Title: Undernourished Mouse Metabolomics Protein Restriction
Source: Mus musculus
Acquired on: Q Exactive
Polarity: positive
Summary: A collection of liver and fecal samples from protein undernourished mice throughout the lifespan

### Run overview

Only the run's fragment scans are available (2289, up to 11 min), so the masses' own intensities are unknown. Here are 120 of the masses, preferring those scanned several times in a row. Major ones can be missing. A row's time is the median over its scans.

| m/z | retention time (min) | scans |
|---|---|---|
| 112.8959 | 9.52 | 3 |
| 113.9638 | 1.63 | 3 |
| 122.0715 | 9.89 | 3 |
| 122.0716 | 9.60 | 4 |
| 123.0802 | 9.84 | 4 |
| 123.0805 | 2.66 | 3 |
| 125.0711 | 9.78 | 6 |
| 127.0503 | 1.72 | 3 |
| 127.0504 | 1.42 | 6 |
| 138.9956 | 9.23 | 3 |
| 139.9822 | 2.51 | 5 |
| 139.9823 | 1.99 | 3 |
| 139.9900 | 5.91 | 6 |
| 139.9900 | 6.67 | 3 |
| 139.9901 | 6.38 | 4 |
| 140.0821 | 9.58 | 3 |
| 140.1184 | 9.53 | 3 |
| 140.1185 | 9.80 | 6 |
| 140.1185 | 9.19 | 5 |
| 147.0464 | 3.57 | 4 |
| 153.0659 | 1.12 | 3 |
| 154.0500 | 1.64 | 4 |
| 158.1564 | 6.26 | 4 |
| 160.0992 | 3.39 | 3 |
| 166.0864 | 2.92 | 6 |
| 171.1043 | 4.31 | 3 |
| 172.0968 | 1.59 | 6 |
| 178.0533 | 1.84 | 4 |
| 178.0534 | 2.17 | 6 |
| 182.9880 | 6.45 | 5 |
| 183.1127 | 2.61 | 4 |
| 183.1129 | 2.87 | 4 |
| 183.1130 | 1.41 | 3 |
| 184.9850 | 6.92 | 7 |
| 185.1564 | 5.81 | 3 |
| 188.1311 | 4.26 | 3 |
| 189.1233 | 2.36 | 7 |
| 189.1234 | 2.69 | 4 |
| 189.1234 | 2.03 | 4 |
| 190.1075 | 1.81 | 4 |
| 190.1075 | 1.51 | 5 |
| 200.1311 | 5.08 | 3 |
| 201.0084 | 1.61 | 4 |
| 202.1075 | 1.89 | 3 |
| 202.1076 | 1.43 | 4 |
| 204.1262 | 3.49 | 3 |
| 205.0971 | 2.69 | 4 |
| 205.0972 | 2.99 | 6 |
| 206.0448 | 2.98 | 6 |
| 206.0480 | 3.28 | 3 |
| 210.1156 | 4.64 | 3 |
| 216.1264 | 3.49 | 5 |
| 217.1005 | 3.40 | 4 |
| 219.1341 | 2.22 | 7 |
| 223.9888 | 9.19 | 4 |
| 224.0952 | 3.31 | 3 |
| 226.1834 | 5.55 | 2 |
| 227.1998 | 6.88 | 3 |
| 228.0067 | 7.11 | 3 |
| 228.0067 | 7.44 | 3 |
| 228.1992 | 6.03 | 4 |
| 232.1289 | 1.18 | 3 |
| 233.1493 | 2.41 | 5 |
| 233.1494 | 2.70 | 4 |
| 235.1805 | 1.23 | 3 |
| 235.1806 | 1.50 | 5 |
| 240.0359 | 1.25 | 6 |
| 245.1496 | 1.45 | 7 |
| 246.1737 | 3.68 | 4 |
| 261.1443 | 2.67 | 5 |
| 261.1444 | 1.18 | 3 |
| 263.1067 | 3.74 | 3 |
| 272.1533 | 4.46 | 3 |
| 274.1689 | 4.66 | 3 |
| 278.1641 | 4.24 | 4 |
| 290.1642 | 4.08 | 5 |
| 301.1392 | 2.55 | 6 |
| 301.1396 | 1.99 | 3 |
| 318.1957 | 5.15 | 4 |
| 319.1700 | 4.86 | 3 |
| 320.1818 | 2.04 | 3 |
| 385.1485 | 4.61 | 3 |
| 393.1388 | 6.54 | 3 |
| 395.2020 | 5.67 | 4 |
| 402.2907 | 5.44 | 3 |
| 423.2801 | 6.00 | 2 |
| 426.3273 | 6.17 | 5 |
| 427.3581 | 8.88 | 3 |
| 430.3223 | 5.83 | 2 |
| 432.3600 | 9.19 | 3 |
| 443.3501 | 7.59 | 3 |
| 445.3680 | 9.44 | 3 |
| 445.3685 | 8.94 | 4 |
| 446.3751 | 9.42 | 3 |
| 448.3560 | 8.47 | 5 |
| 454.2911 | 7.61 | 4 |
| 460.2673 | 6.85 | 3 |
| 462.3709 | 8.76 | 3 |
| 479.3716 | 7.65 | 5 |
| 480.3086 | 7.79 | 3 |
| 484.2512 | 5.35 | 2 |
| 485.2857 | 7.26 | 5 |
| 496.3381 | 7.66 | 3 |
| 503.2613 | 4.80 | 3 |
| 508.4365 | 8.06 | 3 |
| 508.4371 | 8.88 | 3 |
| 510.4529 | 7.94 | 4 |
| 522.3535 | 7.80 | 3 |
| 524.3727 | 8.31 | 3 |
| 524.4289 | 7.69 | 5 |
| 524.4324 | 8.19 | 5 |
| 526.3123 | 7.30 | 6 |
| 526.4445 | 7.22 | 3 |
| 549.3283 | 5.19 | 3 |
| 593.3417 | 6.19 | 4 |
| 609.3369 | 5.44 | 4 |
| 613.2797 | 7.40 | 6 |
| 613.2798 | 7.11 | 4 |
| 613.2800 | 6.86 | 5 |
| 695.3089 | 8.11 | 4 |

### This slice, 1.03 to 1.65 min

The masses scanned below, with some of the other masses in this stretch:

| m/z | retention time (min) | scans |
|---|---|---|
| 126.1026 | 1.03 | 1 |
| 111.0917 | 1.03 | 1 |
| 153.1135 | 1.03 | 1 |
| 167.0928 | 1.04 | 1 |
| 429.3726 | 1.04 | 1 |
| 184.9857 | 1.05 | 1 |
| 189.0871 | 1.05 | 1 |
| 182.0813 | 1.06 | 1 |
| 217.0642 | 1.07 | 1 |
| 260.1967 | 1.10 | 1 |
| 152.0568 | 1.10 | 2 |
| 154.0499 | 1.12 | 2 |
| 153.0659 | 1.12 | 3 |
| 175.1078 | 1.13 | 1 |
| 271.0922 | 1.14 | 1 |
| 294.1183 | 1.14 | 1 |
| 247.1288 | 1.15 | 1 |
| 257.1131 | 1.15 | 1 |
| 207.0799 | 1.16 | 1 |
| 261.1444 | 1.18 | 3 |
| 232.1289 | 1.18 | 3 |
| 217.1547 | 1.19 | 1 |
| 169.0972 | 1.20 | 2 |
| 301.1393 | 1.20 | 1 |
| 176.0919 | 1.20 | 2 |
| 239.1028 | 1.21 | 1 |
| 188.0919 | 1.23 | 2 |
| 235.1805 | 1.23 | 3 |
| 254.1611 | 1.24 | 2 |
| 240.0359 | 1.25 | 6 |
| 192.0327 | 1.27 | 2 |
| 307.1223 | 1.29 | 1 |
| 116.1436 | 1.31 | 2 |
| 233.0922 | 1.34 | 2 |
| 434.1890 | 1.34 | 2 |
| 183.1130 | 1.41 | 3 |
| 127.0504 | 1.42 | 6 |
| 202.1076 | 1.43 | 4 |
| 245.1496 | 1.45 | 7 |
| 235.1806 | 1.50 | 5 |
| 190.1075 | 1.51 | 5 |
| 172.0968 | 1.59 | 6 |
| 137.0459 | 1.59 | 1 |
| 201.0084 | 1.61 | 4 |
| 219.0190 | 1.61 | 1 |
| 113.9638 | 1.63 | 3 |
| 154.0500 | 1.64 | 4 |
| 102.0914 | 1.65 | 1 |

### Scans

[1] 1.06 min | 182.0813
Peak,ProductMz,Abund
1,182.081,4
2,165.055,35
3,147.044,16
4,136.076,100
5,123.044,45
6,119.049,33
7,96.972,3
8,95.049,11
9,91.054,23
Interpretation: [M+H]+, C9H11NO3, NC(Cc1ccc(O)cc1)C(=O)O, Tyrosine [level 2].
Peak formulas, by exact mass: 91.054: C7H7+ loss of C2H5NO3 | 95.049: C6H7O+ loss of C3H5NO2 | 119.049: C8H7O+ loss of CH5NO2 | 123.044: C7H7O2+ loss of C2H5NO | 136.076: C8H10NO+ loss of CH2O2 | 147.044: C9H7O2+ loss of H2O + NH3 | 165.055: C9H9O3+ loss of NH3 | 182.081: precursor

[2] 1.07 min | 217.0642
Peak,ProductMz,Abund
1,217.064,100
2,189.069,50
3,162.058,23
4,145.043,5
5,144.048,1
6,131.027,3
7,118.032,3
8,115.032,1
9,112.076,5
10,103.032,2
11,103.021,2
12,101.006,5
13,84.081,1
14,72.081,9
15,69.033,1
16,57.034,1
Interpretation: Tentative composition C8H13N2O3S+.
Peak formulas, by exact mass: 72.081: C4H10N+ loss of C4H3NO3S | 101.006: C4H5OS+ loss of C4H8N2O2 | 103.032: C3H7N2S+ loss of C5H6O3 | 112.076: C6H10NO+ loss of C2H3NO2S | 118.032: C4H8NOS+ loss of C4H5NO2 | 131.027: C4H7N2OS+ loss of C4H6O2 | 145.043: C5H9N2OS+ loss of C3H4O2 | 162.058: C6H12NO2S+ loss of C2HNO | 189.069: C7H13N2O2S+ loss of CO | 217.064: precursor

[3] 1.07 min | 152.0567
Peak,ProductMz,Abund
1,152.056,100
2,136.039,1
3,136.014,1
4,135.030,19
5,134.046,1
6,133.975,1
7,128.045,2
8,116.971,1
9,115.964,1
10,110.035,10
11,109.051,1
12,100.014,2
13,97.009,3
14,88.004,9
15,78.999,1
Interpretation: The ion is C5H6N5O+.
Peak formulas, by exact mass: 109.051: C4H5N4+ loss of HNCO | 110.035: C4H4N3O+ loss of CH2N2 | 134.046: C5H4N5+ loss of H2O | 135.030: C5H3N4O+ loss of NH3 | 152.056: precursor

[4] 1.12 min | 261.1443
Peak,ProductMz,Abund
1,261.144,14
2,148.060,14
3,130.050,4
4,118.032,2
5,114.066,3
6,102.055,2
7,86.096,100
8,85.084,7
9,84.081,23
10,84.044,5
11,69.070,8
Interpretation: Level 3: C11H20N2O5 | [M+H]+ | Leu-Glu or isomer | CC(C)CC(N)C(=O)NC(CCC(=O)O)C(=O)O.
Peak formulas, by exact mass: 69.070: C5H9+ loss of C6H12N2O5 | 84.044: C4H6NO+ loss of C7H15NO4 | 84.081: C5H10N+ loss of C6H11NO5 | 86.096: C5H12N+ loss of C6H9NO5 | 102.055: C4H8NO2+ loss of C7H13NO3 | 130.050: C5H8NO3+ loss of C6H13NO2 | 148.060: C5H10NO4+ loss of C6H11NO | 261.144: precursor

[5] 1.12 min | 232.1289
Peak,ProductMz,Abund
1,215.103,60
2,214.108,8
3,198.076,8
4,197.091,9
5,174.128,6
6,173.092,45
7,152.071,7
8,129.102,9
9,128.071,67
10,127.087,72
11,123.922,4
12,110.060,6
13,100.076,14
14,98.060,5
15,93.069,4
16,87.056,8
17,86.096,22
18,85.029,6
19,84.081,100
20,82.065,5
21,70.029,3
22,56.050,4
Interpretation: C9H18N3O4+; most likely C9H17N3O4 as [M+H]+. No structure assigned.
Structure candidates for C9H17N3O4 [M+H]+, most likely first: N-acetylhomocitrulline, CC(=O)NC(CCCCNC(N)=O)C(=O)O (0.48) | none of these (0.52)
Peak formulas, by exact mass: 56.050: C3H6N+ loss of C6H12N2O4 | 82.065: C5H8N+ loss of C4H10N2O4 | 84.081: C5H10N+ loss of C4H8N2O4 | 85.029: C4H5O2+ loss of C5H13N3O2 | 86.096: C5H12N+ loss of C4H6N2O4 | 87.056: C3H7N2O+ loss of C6H11NO3 | 98.060: C5H8NO+ loss of C4H10N2O3 | 100.076: C5H10NO+ loss of C4H8N2O3 | 110.060: C6H8NO+ loss of C3H10N2O3 | 127.087: C6H11N2O+ loss of C3H7NO3 | 128.071: C6H10NO2+ loss of C3H8N2O2 | 129.102: C6H13N2O+ loss of C3H5NO3 | 152.071: C8H10NO2+ | 173.092: C7H13N2O3+ loss of C2H5NO | 197.091: C9H13N2O3+ loss of H2O + NH3 | 215.103: C9H15N2O4+ loss of NH3

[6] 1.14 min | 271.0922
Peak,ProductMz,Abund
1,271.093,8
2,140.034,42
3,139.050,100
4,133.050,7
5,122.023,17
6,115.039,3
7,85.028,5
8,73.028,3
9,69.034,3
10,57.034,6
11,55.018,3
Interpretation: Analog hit: Nicotinamide riboside | NC(=O)c1ccc[n+](C2OC(CO)C(O)C2O)c1 | [M]+ | delta +15.9949 | +O. Ion formula C11H15N2O6+. The formula is firmer than the structure.
Peak formulas, by exact mass: 55.018: C3H3O+ | 57.034: C3H5O+ | 69.034: C4H5O+ | 73.028: C3H5O2+ loss of C8H10N2O4 | 85.028: C4H5O2+ loss of C7H10N2O4 | 122.023: C6H4NO2+ loss of C5H11NO4 | 139.050: C6H7N2O2+ loss of C5H8O4 | 271.093: precursor

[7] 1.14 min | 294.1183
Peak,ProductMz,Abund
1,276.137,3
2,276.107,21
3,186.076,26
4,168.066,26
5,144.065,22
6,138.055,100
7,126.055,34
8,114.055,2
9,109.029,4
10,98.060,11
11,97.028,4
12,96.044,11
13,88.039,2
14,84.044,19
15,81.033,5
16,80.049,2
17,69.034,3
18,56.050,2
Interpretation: [M+H]+ of N-Acetylmuramic Acid (C11H19NO8); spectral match. CC(=O)NC1C(O)OC(CO)C(O)C1OC(C)C(=O)O.
Peak formulas, by exact mass: 80.049: C5H6N+ | 81.033: C5H5O+ | 84.044: C4H6NO+ | 96.044: C5H6NO+ loss of C6H14O7 | 97.028: C5H5O2+ loss of C6H15NO6 | 98.060: C5H8NO+ loss of C6H12O7 | 109.029: C6H5O2+ | 126.055: C6H8NO2+ loss of C5H12O6 | 138.055: C7H8NO2+ | 144.065: C6H10NO3+ loss of C5H10O5 | 168.066: C8H10NO3+ | 186.076: C8H12NO4+ loss of C3H8O4 | 276.107: C11H18NO7+ loss of H2O

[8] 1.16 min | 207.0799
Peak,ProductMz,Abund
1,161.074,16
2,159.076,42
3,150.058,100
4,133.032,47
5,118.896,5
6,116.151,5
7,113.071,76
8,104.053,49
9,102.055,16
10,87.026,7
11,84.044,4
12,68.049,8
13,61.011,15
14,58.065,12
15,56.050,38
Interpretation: Formula C7H14N2O3S, ion [M+H]+. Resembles Glycyl-dl-methionine (CSCCC(NC(=O)CN)C(=O)O) but not peak for peak; possibly an isomer.
Peak formulas, by exact mass: 56.050: C3H6N+ loss of C4H9NO3S | 61.011: C2H5S+ loss of C5H10N2O3 | 68.049: C4H6N+ loss of C3H9NO3S | 84.044: C4H6NO+ loss of C3H9NO2S | 102.055: C4H8NO2+ loss of C3H7NOS | 104.053: C4H10NS+ loss of C3H5NO3 | 113.071: C5H9N2O+ loss of C2H6O2S | 133.032: C5H9O2S+ loss of C2H6N2O | 150.058: C5H12NO2S+ loss of C2H3NO | 159.076: C6H11N2O3+ loss of CH4S | 161.074: C6H13N2OS+ loss of CH2O2

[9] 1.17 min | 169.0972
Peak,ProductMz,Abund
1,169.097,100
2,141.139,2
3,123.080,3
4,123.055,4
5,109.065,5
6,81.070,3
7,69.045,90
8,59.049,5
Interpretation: C8H13N2O2+; most likely C8H12N2O2 as [M+H]+. No structure assigned.
Peak formulas, by exact mass: 59.049: C3H7O+ loss of C5H6N2O | 69.045: C3H5N2+ loss of C5H8O2 | 109.065: C7H9O+ loss of CH4N2O | 123.055: C6H7N2O+ loss of C2H6O | 169.097: precursor

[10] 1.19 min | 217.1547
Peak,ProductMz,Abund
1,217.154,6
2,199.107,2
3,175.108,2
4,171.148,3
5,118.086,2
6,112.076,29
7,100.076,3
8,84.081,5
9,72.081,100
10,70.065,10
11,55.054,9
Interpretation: C10H21N2O3+; most likely C10H20N2O3 as [M+H]+. No structure assigned.
Peak formulas, by exact mass: 55.054: C4H7+ loss of C6H14N2O3 | 70.065: C4H8N+ loss of C6H13NO3 | 72.081: C4H10N+ loss of C6H11NO3 | 84.081: C5H10N+ loss of C5H11NO3 | 112.076: C6H10NO+ loss of C4H11NO2 | 217.154: precursor

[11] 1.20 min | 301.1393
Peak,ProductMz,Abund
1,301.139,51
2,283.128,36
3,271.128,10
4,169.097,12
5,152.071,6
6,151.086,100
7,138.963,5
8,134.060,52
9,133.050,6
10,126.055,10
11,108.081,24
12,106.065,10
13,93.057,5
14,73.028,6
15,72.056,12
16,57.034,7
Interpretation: C13H21N2O6+; most likely C13H20N2O6 as [M+H]+. No structure assigned.
Peak formulas, by exact mass: 57.034: C3H5O+ | 73.028: C3H5O2+ | 106.065: C7H8N+ loss of C6H13NO6 | 108.081: C7H10N+ loss of C6H11NO6 | 126.055: C6H8NO2+ loss of C7H13NO4 | 133.050: C5H9O4+ loss of C8H12N2O2 | 134.060: C8H8NO+ loss of C5H13NO5 | 151.086: C8H11N2O+ loss of C5H10O5 | 152.071: C8H10NO2+ loss of C5H11NO4 | 169.097: C8H13N2O2+ loss of C5H8O4 | 271.128: C12H19N2O5+ loss of CH2O | 283.128: C13H19N2O5+ loss of H2O | 301.139: precursor

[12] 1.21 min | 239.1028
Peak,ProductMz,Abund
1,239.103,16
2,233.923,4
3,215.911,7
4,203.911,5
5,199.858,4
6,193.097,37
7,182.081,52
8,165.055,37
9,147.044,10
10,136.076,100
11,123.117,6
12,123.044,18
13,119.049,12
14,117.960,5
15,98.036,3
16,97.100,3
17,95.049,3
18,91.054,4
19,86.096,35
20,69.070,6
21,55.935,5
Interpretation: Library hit: Gly-Tyr; C11H14N2O4; [M+H]+; NCC(=O)NC(Cc1ccc(O)cc1)C(=O)O.
Peak formulas, by exact mass: 91.054: C7H7+ benzyl/tropylium | 95.049: C6H7O+ from *c1ccc(O)cc1 | 119.049: C8H7O+ loss of C3H8N2O3 | 123.044: C7H7O2+ loss of C4H8N2O2 | 136.076: C8H10NO+ tyrosine immonium | 147.044: C9H7O2+ loss of C2H8N2O2 | 165.055: C9H9O3+ from *C(Cc1ccc(O)cc1)C(=O)O | 182.081: C9H12NO3+ from *NC(Cc1ccc(O)cc1)C(=O)O | 193.097: C10H13N2O2+ loss of CH2O2 | 239.103: precursor

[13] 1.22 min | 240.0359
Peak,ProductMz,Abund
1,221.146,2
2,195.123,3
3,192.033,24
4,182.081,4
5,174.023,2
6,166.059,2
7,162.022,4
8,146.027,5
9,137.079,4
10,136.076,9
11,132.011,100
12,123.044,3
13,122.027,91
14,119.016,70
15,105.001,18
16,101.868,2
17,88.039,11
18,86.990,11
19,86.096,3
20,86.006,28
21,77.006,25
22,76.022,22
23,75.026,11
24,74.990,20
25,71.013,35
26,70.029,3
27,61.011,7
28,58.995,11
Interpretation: C7H14NO4S2+; most likely C7H13NO4S2 as [M+H]+. No structure assigned.
Structure candidates for C7H13NO4S2 [M+H]+, most likely first: CSC(CC(=O)O)SCC(N)C(=O)O (in silico) (0.21) | none of these (0.79)
Peak formulas, by exact mass: 58.995: C2H3S+ loss of C5H11NO4S | 61.011: C2H5S+ loss of C5H9NO4S | 71.013: C3H3O2+ loss of C4H11NO2S2 | 74.990: C2H3OS+ loss of C5H11NO3S | 75.026: C3H7S+ loss of C4H7NO4S | 76.022: C2H6NS+ loss of C5H8O4S | 77.006: C2H5OS+ loss of C5H9NO3S | 86.006: C3H4NS+ loss of C4H10O4S | 86.990: C3H3OS+ loss of C4H11NO3S | 88.039: C3H6NO2+ loss of C4H8O2S2 | 105.001: C3H5O2S+ loss of C4H9NO2S | 119.016: C4H7O2S+ loss of C3H7NO2S | 122.027: C3H8NO2S+ loss of C4H6O2S | 132.011: C4H6NO2S+ loss of C3H8O2S | 146.027: C5H8NO2S+ loss of C2H6O2S | 192.033: C6H10NO4S+ loss of CH4S

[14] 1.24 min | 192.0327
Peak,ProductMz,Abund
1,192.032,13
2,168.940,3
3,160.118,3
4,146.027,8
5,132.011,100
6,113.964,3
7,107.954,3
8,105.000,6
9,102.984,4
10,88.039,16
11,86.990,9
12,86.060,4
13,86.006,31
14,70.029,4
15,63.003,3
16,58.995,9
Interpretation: The ion is C6H10NO4S+. Possibly formed in the source.
Peak formulas, by exact mass: 58.995: C2H3S+ loss of C4H7NO4 | 70.029: C3H4NO+ loss of C3H6O3S | 86.006: C3H4NS+ loss of C3H6O4 | 86.990: C3H3OS+ loss of C3H7NO3 | 88.039: C3H6NO2+ loss of C3H4O2S | 102.984: C3H3O2S+ loss of C3H7NO2 | 105.000: C3H5O2S+ loss of C3H5NO2 | 132.011: C4H6NO2S+ loss of C2H4O2 | 146.027: C5H8NO2S+ loss of CH2O2 | 192.032: precursor

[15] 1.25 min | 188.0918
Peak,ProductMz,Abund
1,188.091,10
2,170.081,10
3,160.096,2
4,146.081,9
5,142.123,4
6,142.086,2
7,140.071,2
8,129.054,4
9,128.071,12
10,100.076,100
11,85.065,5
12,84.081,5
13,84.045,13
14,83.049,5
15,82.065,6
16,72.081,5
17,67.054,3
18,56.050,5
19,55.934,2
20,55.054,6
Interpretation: C8H14NO4+; most likely C8H13NO4 as [M+H]+. No structure assigned. Likely class: Carboxylic acids and derivatives.
Structure candidates for C8H13NO4 [M+H]+, most likely first: 6-acetamido-2-oxohexanoic acid, CC(=O)NCCCCC(=O)C(=O)O (0.14) | 2-acetamido-6-oxohexanoic acid, CC(=O)NC(CCCC=O)C(=O)O (0.05) | none of these (0.81)
Peak formulas, by exact mass: 55.054: C4H7+ loss of C4H7NO4 | 56.050: C3H6N+ loss of C5H8O4 | 72.081: C4H10N+ loss of C4H4O4 | 82.065: C5H8N+ loss of C3H6O4 | 83.049: C5H7O+ loss of C3H7NO3 | 84.045: C4H6NO+ loss of C4H8O3 | 84.081: C5H10N+ loss of C3H4O4 | 85.065: C5H9O+ loss of C3H5NO3 | 100.076: C5H10NO+ loss of C3H4O3 | 128.071: C6H10NO2+ loss of C2H4O2 | 146.081: C6H12NO3+ loss of C2H2O | 170.081: C8H12NO3+ loss of H2O | 188.091: precursor

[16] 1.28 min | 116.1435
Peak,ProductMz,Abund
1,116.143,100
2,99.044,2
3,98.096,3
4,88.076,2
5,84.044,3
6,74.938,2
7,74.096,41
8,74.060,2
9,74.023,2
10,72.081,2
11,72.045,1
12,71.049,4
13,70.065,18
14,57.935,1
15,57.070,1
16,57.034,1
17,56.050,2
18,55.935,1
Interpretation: C7H18N+; most likely C7H17N as [M+H]+. No structure assigned.
Structure candidates for C7H17N [M+H]+, most likely first: N,N-diethylpropan-2-amine, CCN(CC)C(C)C (0.09) | N-methyl-N-propan-2-ylpropan-2-amine, CC(C)N(C)C(C)C (0.08) | CCCN(CC)CC (0.06) | methanidyl(dipropyl)azanium, [CH2-][NH+](CCC)CCC (0.04) | none of these (0.73)
Peak formulas, by exact mass: 72.081: C4H10N+ loss of C3H8 | 74.096: C4H12N+ loss of C3H6 | 116.143: precursor

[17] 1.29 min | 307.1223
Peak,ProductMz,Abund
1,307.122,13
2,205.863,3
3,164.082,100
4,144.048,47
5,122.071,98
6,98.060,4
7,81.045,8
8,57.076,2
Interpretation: C14H19N4O2S+; most likely C14H19N4O2S as [M]+. No structure assigned.
Structure candidates for C14H19N4O2S [M]+, most likely first: CC(=O)Nc1nc(C)ncc1C[n+]1csc(CCO)c1C (in silico) (0.20) | CC(=O)OCCc1sc[n+](Cc2cnc(C)nc2N)c1C (0.09) | CC(=O)Nc1ccc(C[n+]2csc(CCO)c2C)c(N)n1 (0.03) | none of these (0.68)
Peak formulas, by exact mass: 81.045: C4H5N2+ | 122.071: C6H8N3+ loss of C8H11NO2S | 144.048: C6H10NOS+ loss of C8H9N3O | 164.082: C8H10N3O+ loss of C6H9NOS | 307.122: precursor

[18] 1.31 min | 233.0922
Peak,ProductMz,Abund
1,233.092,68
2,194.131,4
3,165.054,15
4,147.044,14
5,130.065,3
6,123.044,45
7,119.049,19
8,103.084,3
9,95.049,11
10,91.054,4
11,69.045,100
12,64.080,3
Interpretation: C12H13N2O3+; most likely C12H12N2O3 as [M+H]+. No structure assigned.
Structure candidates for C12H12N2O3 [M+H]+, most likely first: O=C(O)C(Cc1ccc(O)cc1)n1ccnc1 (in silico) (0.21) | none of these (0.79)
Peak formulas, by exact mass: 69.045: C3H5N2+ loss of C9H8O3 | 91.054: C7H7+ loss of C5H6N2O3 | 95.049: C6H7O+ loss of C6H6N2O2 | 119.049: C8H7O+ loss of C4H6N2O2 | 123.044: C7H7O2+ loss of C5H6N2O | 147.044: C9H7O2+ loss of C3H6N2O | 165.054: C9H9O3+ loss of C3H4N2 | 233.092: precursor

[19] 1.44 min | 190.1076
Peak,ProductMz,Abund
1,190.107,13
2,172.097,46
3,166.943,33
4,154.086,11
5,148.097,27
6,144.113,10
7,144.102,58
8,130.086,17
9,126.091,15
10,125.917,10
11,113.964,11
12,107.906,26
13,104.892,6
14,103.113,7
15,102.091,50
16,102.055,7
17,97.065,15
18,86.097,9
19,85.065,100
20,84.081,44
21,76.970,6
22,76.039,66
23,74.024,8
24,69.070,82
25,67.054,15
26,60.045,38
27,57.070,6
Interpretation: The ion is C8H16NO4+.
Peak formulas, by exact mass: 57.070: C4H9+ loss of C4H7NO4 | 60.045: C2H6NO+ loss of C6H10O3 | 67.054: C5H7+ loss of C3H9NO4 | 69.070: C5H9+ loss of C3H7NO4 | 74.024: C2H4NO2+ loss of C6H12O2 | 76.039: C2H6NO2+ loss of C6H10O2 | 84.081: C5H10N+ loss of C3H6O4 | 85.065: C5H9O+ loss of C3H7NO3 | 86.097: C5H12N+ loss of C3H4O4 | 97.065: C6H9O+ loss of C2H7NO3 | 102.055: C4H8NO2+ loss of C4H8O2 | 102.091: C5H12NO+ loss of C3H4O3 | 126.091: C7H12NO+ loss of CH2O2 + H2O | 130.086: C6H12NO2+ loss of C2H4O2 | 144.102: C7H14NO2+ loss of CH2O2 | 148.097: C6H14NO3+ loss of C2H2O | 154.086: C8H12NO2+ loss of 2 H2O | 172.097: C8H14NO3+ loss of H2O | 190.107: precursor

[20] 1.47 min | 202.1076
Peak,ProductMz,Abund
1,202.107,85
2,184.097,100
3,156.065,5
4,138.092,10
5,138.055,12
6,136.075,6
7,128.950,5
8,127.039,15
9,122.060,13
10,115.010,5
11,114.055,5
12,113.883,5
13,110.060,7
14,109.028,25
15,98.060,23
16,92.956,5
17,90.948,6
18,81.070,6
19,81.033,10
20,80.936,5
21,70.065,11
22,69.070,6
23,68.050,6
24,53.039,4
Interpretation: The ion is C9H16NO4+.
Peak formulas, by exact mass: 53.039: C4H5+ loss of C5H11NO4 | 68.050: C4H6N+ loss of C5H10O4 | 69.070: C5H9+ loss of C4H7NO4 | 70.065: C4H8N+ loss of C5H8O4 | 81.033: C5H5O+ loss of C4H11NO3 | 81.070: C6H9+ loss of C3H7NO4 | 98.060: C5H8NO+ loss of C4H8O3 | 109.028: C6H5O2+ | 110.060: C6H8NO+ loss of C3H8O3 | 114.055: C5H8NO2+ loss of C4H8O2 | 122.060: C7H8NO+ | 127.039: C6H7O3+ loss of C3H9NO | 136.075: C8H10NO+ | 138.055: C7H8NO2+ | 138.092: C8H12NO+ loss of CH2O2 + H2O | 156.065: C7H10NO3+ loss of C2H6O | 184.097: C9H14NO3+ loss of H2O | 202.107: precursor

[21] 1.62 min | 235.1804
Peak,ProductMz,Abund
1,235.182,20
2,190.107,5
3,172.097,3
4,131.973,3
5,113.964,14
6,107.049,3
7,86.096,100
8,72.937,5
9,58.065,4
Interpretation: C14H23N2O+; most likely C14H22N2O as [M+H]+. No structure assigned.
Peak formulas, by exact mass: 58.065: C3H8N+ loss of C11H15NO | 86.096: C5H12N+ loss of C9H11NO | 235.182: precursor

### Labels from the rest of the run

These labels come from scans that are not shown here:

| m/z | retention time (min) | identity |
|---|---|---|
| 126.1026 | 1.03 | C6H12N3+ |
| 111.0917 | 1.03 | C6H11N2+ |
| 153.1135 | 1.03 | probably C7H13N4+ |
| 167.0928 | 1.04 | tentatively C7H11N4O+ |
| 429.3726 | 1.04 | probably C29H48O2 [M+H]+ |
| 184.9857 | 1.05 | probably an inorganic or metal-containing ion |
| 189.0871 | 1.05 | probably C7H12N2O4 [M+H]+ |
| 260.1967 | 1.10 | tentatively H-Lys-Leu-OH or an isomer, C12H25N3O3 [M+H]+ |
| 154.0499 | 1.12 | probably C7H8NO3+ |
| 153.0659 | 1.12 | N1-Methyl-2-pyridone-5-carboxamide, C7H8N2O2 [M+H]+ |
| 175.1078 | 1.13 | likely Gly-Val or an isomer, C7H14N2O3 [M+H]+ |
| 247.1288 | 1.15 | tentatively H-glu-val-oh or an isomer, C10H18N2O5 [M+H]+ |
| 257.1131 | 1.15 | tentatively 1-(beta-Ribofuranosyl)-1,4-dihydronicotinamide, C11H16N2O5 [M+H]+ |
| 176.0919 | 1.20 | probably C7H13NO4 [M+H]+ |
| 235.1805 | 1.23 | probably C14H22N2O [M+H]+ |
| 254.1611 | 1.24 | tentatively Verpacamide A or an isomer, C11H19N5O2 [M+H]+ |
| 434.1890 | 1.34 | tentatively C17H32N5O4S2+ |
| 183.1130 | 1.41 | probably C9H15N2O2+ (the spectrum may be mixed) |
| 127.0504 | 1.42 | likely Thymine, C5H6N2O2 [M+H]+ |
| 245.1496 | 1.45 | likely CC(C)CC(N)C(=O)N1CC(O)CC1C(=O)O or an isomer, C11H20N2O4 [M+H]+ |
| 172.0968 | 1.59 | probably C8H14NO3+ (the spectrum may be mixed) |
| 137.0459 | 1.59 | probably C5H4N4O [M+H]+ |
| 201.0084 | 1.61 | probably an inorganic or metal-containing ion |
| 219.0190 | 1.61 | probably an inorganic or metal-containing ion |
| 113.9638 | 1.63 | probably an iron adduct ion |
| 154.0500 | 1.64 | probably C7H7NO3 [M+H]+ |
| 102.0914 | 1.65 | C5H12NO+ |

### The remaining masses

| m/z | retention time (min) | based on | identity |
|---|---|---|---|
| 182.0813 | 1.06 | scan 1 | putatively Tyrosine, C9H11NO3 [M+H]+ |
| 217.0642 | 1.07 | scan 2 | tentatively C8H13N2O3S+ |
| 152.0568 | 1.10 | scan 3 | C5H6N5O+ |
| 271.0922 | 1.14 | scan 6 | C11H15N2O6+ |
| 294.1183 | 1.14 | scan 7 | putatively N-Acetylmuramic Acid, C11H19NO8 [M+H]+ |
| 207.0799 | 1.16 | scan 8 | tentatively Glycyl-dl-methionine or an isomer, C7H14N2O3S [M+H]+ |
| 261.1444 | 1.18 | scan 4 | tentatively Leu-Glu or an isomer, C11H20N2O5 [M+H]+ |
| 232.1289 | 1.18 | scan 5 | probably C9H17N3O4 [M+H]+ |
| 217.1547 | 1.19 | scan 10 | probably C10H20N2O3 [M+H]+ |
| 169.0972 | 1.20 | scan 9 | probably C8H12N2O2 [M+H]+ |
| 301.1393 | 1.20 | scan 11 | probably C13H20N2O6 [M+H]+ |
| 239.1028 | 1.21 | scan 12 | putatively Gly-Tyr, C11H14N2O4 [M+H]+ |
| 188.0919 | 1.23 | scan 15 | probably C8H13NO4 [M+H]+ |
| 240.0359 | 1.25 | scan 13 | probably C7H13NO4S2 [M+H]+ |
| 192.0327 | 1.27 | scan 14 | C6H10NO4S+ |
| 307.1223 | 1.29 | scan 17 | probably C14H19N4O2S [M]+ |
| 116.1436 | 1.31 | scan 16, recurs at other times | probably C7H17N [M+H]+ (perhaps background, or a peak's tail) |
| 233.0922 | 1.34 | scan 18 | probably C12H12N2O3 [M+H]+ |
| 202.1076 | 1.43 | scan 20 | C9H16NO4+ |
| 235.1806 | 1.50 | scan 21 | probably C14H22N2O [M+H]+ |
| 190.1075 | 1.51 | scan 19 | C8H16NO4+ |